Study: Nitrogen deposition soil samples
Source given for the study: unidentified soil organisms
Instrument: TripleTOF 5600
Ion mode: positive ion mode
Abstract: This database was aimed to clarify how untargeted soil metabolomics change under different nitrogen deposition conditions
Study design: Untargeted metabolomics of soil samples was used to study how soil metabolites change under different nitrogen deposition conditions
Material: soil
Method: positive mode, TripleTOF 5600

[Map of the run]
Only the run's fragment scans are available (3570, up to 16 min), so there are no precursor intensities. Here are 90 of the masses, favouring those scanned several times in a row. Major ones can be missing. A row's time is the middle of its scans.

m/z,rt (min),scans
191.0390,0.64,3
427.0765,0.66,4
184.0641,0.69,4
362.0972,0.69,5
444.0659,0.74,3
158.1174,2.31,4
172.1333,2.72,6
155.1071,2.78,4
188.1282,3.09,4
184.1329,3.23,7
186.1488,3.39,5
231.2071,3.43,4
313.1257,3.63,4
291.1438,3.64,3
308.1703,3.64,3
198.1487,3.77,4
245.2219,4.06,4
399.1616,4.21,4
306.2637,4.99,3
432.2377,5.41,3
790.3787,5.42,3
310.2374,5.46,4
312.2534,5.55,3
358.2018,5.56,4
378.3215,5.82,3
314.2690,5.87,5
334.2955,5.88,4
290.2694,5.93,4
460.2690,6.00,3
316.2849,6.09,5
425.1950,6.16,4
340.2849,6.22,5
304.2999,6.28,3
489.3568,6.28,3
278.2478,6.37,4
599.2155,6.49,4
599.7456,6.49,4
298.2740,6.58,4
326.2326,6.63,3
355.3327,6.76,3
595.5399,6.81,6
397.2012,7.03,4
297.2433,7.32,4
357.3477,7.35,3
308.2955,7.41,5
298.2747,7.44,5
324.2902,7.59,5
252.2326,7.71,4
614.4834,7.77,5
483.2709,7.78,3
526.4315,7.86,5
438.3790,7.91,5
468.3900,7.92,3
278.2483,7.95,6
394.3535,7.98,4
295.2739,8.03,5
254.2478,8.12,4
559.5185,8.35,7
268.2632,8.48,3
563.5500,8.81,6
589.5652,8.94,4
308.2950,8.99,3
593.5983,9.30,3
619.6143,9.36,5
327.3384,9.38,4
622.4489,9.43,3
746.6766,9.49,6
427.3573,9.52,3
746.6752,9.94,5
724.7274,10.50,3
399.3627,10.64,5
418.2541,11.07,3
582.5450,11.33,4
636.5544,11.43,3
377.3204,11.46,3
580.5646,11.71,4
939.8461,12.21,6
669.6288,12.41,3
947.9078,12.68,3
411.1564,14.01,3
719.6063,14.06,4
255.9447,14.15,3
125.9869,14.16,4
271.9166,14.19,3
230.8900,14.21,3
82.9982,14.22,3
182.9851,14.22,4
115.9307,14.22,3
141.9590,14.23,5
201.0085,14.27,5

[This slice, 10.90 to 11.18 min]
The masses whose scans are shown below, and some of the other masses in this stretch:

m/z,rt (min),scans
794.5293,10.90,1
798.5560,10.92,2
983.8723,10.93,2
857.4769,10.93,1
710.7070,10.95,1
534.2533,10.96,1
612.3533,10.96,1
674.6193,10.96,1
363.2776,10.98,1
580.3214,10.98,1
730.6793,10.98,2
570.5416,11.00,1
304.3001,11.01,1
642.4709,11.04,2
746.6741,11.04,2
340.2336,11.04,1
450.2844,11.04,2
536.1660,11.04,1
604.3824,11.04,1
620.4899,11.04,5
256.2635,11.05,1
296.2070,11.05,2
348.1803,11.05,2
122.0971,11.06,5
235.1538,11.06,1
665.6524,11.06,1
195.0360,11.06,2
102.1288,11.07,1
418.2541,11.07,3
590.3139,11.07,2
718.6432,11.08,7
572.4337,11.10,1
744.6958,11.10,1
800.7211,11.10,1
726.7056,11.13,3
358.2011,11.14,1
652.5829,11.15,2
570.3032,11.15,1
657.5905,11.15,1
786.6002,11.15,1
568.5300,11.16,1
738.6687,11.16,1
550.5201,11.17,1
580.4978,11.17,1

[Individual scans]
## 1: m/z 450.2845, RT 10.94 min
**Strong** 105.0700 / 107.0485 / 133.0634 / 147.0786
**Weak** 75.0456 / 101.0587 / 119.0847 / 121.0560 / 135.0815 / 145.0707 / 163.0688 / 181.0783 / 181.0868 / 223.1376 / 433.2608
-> The ion is C25H40NO6+. This scan alone may not settle the call.

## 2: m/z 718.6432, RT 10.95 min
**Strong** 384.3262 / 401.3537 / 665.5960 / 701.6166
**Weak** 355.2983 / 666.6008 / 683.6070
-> C44H84N3O4+; most likely C44H80N2O4 as [M+NH4]+. No structure assigned.
Peak formulas, by exact mass: 701.6166 = C44H81N2O4+ (loss of NH3) | 683.6070 = C44H79N2O3+ (loss of H2O + NH3) | 665.5960 = C44H77N2O2+ (loss of 2 H2O + NH3) | 401.3537 = C26H45N2O+ | 384.3262 = C26H42NO+

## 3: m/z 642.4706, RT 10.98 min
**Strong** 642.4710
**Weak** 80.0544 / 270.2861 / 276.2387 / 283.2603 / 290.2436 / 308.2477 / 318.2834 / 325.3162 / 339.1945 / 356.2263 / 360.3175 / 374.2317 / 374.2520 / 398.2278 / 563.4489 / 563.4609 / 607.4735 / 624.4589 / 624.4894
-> C34H69NNaO6S+; most likely C34H69NO6S as [M+Na]+. No structure assigned. Likely class: Fatty Acyls. This ion alone may not settle the call.
Peak formulas, by exact mass: 642.4710 = C34H69NNaO6S+ precursor | 624.4589 = C34H67NNaO5S+ (loss of H2O) | 563.4609 = C33H64NaO5+ (loss of CH5NOS) | 563.4489 = C33H64NaO3S+ (loss of CH5NO3) | 374.2317 = C17H37NNaO4S+ | 356.2263 = C17H35NNaO3S+ | 318.2834 = C18H40NOS+ | 290.2436 = C17H33NNaO+

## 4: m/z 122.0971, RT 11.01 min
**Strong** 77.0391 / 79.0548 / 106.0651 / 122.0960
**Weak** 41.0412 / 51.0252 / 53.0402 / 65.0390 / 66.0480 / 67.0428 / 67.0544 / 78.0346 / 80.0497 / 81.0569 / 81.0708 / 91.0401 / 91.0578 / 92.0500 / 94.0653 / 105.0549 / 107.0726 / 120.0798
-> C8H12N+; most likely C8H11N as [M+H]+. No structure assigned. Likely class: Pyridines and derivatives.
Peak formulas, by exact mass: 122.0960 = C8H12N+ precursor | 106.0651 = C7H8N+ (loss of CH4) | 94.0653 = C6H8N+ (loss of C2H4) | 92.0500 = C6H6N+ (loss of C2H6) | 81.0708 = C6H9+ (loss of C2H3N) | 80.0497 = C5H6N+ (loss of C3H6) | 79.0548 = C6H7+ (loss of C2H5N) | 78.0346 = C5H4N+ (loss of C3H8) | 77.0391 = C6H5+ (loss of C2H7N) | 67.0544 = C5H7+ (loss of C3H5N) | 65.0390 = C5H5+ (loss of C3H7N)
Structure candidates for C8H11N [M+H]+, most likely first: 2,4,6-Trimethylpyridine, Cc1cc(C)nc(C)c1, p=28% | 2,3,6-trimethylpyridine, Cc1ccc(C)c(C)n1, p=6% | 2,3,5-Trimethylpyridine, Cc1cnc(C)c(C)c1, p=4% | something else, p=62%

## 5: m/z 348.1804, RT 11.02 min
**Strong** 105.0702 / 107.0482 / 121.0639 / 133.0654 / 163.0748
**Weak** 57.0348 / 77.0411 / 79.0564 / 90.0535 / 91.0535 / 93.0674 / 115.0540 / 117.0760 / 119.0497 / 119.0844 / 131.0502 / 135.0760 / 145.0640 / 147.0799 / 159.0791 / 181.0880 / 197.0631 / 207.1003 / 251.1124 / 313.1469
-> The ion is C19H26NO5+.
Peak formulas, by exact mass: 207.1003 = C12H15O3+ (loss of C7H11NO2) | 163.0748 = C10H11O2+ (loss of C9H15NO3) | 159.0791 = C11H11O+ (loss of C8H15NO4) | 147.0799 = C10H11O+ | 145.0640 = C10H9O+ | 133.0654 = C9H9O+ | 131.0502 = C9H7O+ | 121.0639 = C8H9O+ | 119.0844 = C9H11+ | 119.0497 = C8H7O+ | 115.0540 = C9H7+ | 107.0482 = C7H7O+ | 105.0702 = C8H9+ | 91.0535 = C7H7+

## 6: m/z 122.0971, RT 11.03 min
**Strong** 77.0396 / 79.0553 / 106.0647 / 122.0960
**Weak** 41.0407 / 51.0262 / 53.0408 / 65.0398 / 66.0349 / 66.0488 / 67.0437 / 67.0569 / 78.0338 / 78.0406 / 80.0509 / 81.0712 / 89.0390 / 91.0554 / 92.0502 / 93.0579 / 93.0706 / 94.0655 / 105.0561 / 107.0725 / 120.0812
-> C8H12N+; most likely C8H11N as [M+H]+. No structure assigned. Likely class: Pyridines and derivatives.
Peak formulas, by exact mass: 122.0960 = C8H12N+ precursor | 106.0647 = C7H8N+ (loss of CH4) | 94.0655 = C6H8N+ (loss of C2H4) | 92.0502 = C6H6N+ (loss of C2H6) | 81.0712 = C6H9+ (loss of C2H3N) | 80.0509 = C5H6N+ (loss of C3H6) | 79.0553 = C6H7+ (loss of C2H5N) | 78.0338 = C5H4N+ (loss of C3H8) | 77.0396 = C6H5+ (loss of C2H7N) | 65.0398 = C5H5+ (loss of C3H7N)
Structure candidates for C8H11N [M+H]+, most likely first: 2,4,6-Trimethylpyridine, Cc1cc(C)nc(C)c1, p=28% | 2,3,6-trimethylpyridine, Cc1ccc(C)c(C)n1, p=6% | 2,3,5-Trimethylpyridine, Cc1cnc(C)c(C)c1, p=4% | something else, p=62%

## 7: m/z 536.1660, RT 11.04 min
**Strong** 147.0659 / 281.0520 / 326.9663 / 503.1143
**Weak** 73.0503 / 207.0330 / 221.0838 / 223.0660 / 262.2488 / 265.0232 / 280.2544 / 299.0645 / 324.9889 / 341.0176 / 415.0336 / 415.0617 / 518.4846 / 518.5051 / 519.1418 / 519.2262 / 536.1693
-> Likely siloxane background ion.

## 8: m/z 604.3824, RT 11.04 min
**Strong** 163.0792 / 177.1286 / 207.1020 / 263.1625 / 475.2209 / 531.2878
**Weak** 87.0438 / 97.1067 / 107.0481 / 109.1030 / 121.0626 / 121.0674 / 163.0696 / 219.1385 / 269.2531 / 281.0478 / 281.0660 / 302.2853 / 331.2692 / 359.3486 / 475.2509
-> Cc1cc(CCC(=O)OCCOCCOCCOC(=O)CCc2cc(C)c(O)c(C(C)(C)C)c2)cc(C(C)(C)C)c1O or a close isomer (C34H50O8, [M+NH4]+). Likely class: Benzene and substituted derivatives.
Peak formulas, by exact mass: 302.2853 = C21H36N+ | 281.0660 = C13H13O7+ | 263.1625 = C16H23O3+ | 219.1385 = C14H19O2+ | 207.1020 = C12H15O3+ | 177.1286 = C12H17O+ | 87.0438 = C4H7O2+
Structure candidates for C34H50O8 [M+NH4]+, most likely first: Cc1cc(CCC(=O)OCCOCCOCCOC(=O)CCc2cc(C)c(O)c(C(C)(C)C)c2)cc(C(C)(C)C)c1O, p=38% | Cc1cc(O)c(C(C)(C)C)cc1CCC(=O)OCCOCCOCCOC(=O)CCc1cc(C(C)(C)C)c(O)cc1C, p=5% | something else, p=57%

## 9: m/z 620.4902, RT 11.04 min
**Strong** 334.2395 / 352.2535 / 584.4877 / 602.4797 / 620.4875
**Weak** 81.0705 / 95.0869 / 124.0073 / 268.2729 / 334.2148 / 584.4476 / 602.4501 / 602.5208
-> Elutes with scan 3, and the two masses fit one molecule, C34H69NO6S, as [M+Na]+ there and [M+H]+ here. So this ion is probably C34H70NO6S+.
Peak formulas, by exact mass: 620.4875 = C34H70NO6S+ precursor | 602.4797 = C34H68NO5S+ (loss of H2O) | 584.4877 = C34H66NO6+ | 352.2535 = C17H38NO4S+ | 124.0073 = C2H6NO3S+

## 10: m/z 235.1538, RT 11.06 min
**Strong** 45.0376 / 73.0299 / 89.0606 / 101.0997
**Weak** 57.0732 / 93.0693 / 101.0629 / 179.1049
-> C11H23O5+; most likely C11H22O5 as [M+H]+. No structure assigned. Likely class: Carboxylic acids and derivatives.
Peak formulas, by exact mass: 93.0693 = C7H9+ | 89.0606 = C4H9O2+ (loss of C7H14O3) | 73.0299 = C3H5O2+ (loss of C8H18O3)
Structure candidates for C11H22O5 [M+H]+, most likely first: 2-[2-(2-butoxyethoxy)ethoxy]ethyl formate, CCCCOCCOCCOCCOC=O, p=20% | something else, p=80%

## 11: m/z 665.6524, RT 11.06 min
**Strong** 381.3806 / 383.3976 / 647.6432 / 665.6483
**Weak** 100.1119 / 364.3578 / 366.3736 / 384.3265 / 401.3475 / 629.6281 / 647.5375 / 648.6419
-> C42H85N2O3+; most likely C42H84N2O3 as [M+H]+. No structure assigned. Likely class: Fatty Acyls.
Peak formulas, by exact mass: 665.6483 = C42H85N2O3+ precursor | 647.6432 = C42H83N2O2+ (loss of H2O) | 383.3976 = C24H51N2O+ | 366.3736 = C24H48NO+ | 364.3578 = C24H46NO+ | 100.1119 = C6H14N+
Structure candidates for C42H84N2O3 [M+H]+, most likely first: CCCCCCCCCCCCCCCCCC(=O)NCCCCCCNC(=O)CCCCCCCCCCC(O)CCCCCC (in silico), p=16% | CCCCCCCCCCCCCCCCCC(=O)NCCCCCCNC(=O)CC(O)CCCCCCCCCCCCCCC (in silico), p=4% | something else, p=80%

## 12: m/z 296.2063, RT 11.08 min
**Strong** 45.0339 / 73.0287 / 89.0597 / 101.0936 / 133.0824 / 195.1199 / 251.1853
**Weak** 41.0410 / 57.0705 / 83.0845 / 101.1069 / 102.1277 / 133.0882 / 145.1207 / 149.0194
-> C13H30NO6+; most likely C13H26O6 as [M+NH4]+. No structure assigned.
Peak formulas, by exact mass: 251.1853 = C12H27O5+ (loss of CH3NO) | 89.0597 = C4H9O2+ | 73.0287 = C3H5O2+ | 57.0705 = C4H9+ | 45.0339 = C2H5O+
Structure candidates for C13H26O6 [M+NH4]+, most likely first: CCCCOCCOCCOCCOCCOC=O (in silico), p=22% | something else, p=78%

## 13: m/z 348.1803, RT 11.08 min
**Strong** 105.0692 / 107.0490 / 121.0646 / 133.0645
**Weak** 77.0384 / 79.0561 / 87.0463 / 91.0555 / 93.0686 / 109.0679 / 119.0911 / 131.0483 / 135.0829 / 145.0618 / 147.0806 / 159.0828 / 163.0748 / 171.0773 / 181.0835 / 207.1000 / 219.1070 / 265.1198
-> The ion is C19H26NO5+.
Peak formulas, by exact mass: 207.1000 = C12H15O3+ (loss of C7H11NO2) | 163.0748 = C10H11O2+ (loss of C9H15NO3) | 147.0806 = C10H11O+ | 133.0645 = C9H9O+ | 131.0483 = C9H7O+ | 121.0646 = C8H9O+ | 107.0490 = C7H7O+ | 105.0692 = C8H9+ | 93.0686 = C7H9+ | 91.0555 = C7H7+ | 77.0384 = C6H5+

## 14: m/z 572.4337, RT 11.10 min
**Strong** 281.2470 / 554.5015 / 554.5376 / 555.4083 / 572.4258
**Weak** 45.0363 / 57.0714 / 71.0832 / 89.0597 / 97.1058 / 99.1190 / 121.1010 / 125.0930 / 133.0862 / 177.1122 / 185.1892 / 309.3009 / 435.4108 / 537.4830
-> Mass differences fit NH3 to 555.4083. Small ions: 89.0597 C4H9O2+. Often a marker: 89.0597 (polyethylene glycol unit); isomers are possible. Formula: undetermined. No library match.

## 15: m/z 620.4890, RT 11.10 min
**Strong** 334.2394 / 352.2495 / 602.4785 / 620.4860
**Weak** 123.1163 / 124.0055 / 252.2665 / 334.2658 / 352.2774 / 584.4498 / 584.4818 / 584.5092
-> Elutes with scan 3, and together they fit one molecule, C34H69NO6S, as [M+Na]+ there and [M+H]+ here. From this scan alone: Mass differences fit H2O to 602.4785. Formula candidates: C34H70NO6S+ 0.18. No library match.

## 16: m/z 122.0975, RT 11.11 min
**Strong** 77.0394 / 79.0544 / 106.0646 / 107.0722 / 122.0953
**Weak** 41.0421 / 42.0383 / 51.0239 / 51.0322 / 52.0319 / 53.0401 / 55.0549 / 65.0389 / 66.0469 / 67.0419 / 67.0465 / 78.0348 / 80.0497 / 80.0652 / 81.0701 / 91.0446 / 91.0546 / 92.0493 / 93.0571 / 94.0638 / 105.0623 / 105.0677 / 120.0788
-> C8H12N+; most likely C8H11N as [M+H]+. No structure assigned. Likely class: Pyridines and derivatives.
Peak formulas, by exact mass: 122.0953 = C8H12N+ precursor | 106.0646 = C7H8N+ (loss of CH4) | 94.0638 = C6H8N+ (loss of C2H4) | 92.0493 = C6H6N+ (loss of C2H6) | 81.0701 = C6H9+ (loss of C2H3N) | 80.0497 = C5H6N+ (loss of C3H6) | 79.0544 = C6H7+ (loss of C2H5N) | 78.0348 = C5H4N+ (loss of C3H8) | 77.0394 = C6H5+ (loss of C2H7N) | 65.0389 = C5H5+ (loss of C3H7N) | 51.0239 = C4H3+ (loss of C4H9N)
Structure candidates for C8H11N [M+H]+, most likely first: 2,4,6-Trimethylpyridine, Cc1cc(C)nc(C)c1, p=28% | 2,3,6-trimethylpyridine, Cc1ccc(C)c(C)n1, p=6% | 2,3,5-Trimethylpyridine, Cc1cnc(C)c(C)c1, p=4% | something else, p=62%

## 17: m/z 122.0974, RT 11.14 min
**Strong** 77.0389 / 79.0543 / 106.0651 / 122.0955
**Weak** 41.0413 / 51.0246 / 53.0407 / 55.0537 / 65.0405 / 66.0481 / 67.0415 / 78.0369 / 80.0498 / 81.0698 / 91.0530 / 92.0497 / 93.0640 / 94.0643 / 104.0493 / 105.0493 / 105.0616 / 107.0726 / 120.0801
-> C8H12N+; most likely C8H11N as [M+H]+. No structure assigned. Likely class: Pyridines and derivatives.
Peak formulas, by exact mass: 122.0955 = C8H12N+ precursor | 106.0651 = C7H8N+ (loss of CH4) | 94.0643 = C6H8N+ (loss of C2H4) | 92.0497 = C6H6N+ (loss of C2H6) | 91.0530 = C7H7+ (loss of CH5N) | 81.0698 = C6H9+ (loss of C2H3N) | 80.0498 = C5H6N+ (loss of C3H6) | 79.0543 = C6H7+ (loss of C2H5N) | 77.0389 = C6H5+ (loss of C2H7N)
Structure candidates for C8H11N [M+H]+, most likely first: 2,4,6-Trimethylpyridine, Cc1cc(C)nc(C)c1, p=28% | 2,3,6-trimethylpyridine, Cc1ccc(C)c(C)n1, p=6% | 2,3,5-Trimethylpyridine, Cc1cnc(C)c(C)c1, p=4% | something else, p=62%

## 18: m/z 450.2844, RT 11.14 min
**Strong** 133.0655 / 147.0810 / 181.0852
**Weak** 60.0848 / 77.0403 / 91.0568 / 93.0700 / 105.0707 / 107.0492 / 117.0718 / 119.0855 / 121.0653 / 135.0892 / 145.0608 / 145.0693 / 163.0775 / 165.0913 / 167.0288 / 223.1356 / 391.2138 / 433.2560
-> C25H40NO6+; most likely C25H36O6 as [M+NH4]+. No structure assigned. Likely class: Benzene and substituted derivatives.
Peak formulas, by exact mass: 433.2560 = C25H37O6+ (loss of NH3) | 391.2138 = C22H31O6+ (loss of C3H9N) | 181.0852 = C10H13O3+ | 165.0913 = C10H13O2+ | 147.0810 = C10H11O+ | 133.0655 = C9H9O+ | 121.0653 = C8H9O+ | 119.0855 = C9H11+ | 107.0492 = C7H7O+ | 105.0707 = C8H9+

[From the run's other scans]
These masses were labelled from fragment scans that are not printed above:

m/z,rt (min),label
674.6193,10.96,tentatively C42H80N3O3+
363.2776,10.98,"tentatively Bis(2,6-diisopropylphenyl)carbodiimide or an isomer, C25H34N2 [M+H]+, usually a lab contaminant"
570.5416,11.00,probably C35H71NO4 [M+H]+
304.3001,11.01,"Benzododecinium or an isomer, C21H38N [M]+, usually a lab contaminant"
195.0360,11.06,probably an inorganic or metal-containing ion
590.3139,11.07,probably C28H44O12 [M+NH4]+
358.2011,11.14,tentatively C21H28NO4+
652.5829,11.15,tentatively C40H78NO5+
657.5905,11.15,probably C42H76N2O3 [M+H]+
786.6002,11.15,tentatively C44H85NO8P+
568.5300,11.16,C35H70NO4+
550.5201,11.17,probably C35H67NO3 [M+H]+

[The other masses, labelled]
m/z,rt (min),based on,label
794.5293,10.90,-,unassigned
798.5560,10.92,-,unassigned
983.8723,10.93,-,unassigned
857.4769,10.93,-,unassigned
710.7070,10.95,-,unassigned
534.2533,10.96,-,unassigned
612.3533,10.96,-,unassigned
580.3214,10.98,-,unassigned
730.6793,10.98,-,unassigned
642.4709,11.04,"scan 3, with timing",probably [M+Na]+ of the molecule that gives 620.4899 (C34H69NO6S)
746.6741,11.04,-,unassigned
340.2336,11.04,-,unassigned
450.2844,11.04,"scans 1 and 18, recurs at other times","probably C25H36O6 [M+NH4]+ (perhaps background, or a peak's tail)"
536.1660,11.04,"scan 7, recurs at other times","probably a siloxane background ion (perhaps background, or a peak's tail)"
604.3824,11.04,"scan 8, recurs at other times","Cc1cc(CCC(=O)OCCOCCOCCOC(=O)CCc2cc(C)c(O)c(C(C)(C)C)c2)cc(C(C)(C)C)c1O or an isomer, C34H50O8 [M+NH4]+, usually a lab contaminant (perhaps background, or a peak's tail)"
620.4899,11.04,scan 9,probably C34H69NO6S [M+H]+
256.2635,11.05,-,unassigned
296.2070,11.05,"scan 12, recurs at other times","probably C13H26O6 [M+NH4]+ (perhaps background, or a peak's tail)"
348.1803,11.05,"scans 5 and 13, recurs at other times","C19H26NO5+ (perhaps background, or a peak's tail)"
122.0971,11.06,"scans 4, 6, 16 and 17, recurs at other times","probably C8H11N [M+H]+ (perhaps background, or a peak's tail)"
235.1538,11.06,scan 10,probably C11H22O5 [M+H]+
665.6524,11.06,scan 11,probably C42H84N2O3 [M+H]+
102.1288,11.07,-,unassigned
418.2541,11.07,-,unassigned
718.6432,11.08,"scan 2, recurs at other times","probably C44H80N2O4 [M+NH4]+ (perhaps background, or a peak's tail)"
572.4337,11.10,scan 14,unassigned
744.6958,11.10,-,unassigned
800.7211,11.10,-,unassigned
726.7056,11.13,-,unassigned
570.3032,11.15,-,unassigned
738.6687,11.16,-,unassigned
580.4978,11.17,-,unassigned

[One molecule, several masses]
- At 11.04 min, 2 masses probably come from one molecule, C34H69NO6S: 620.4899 [M+H]+ and 642.4709 [M+Na]+.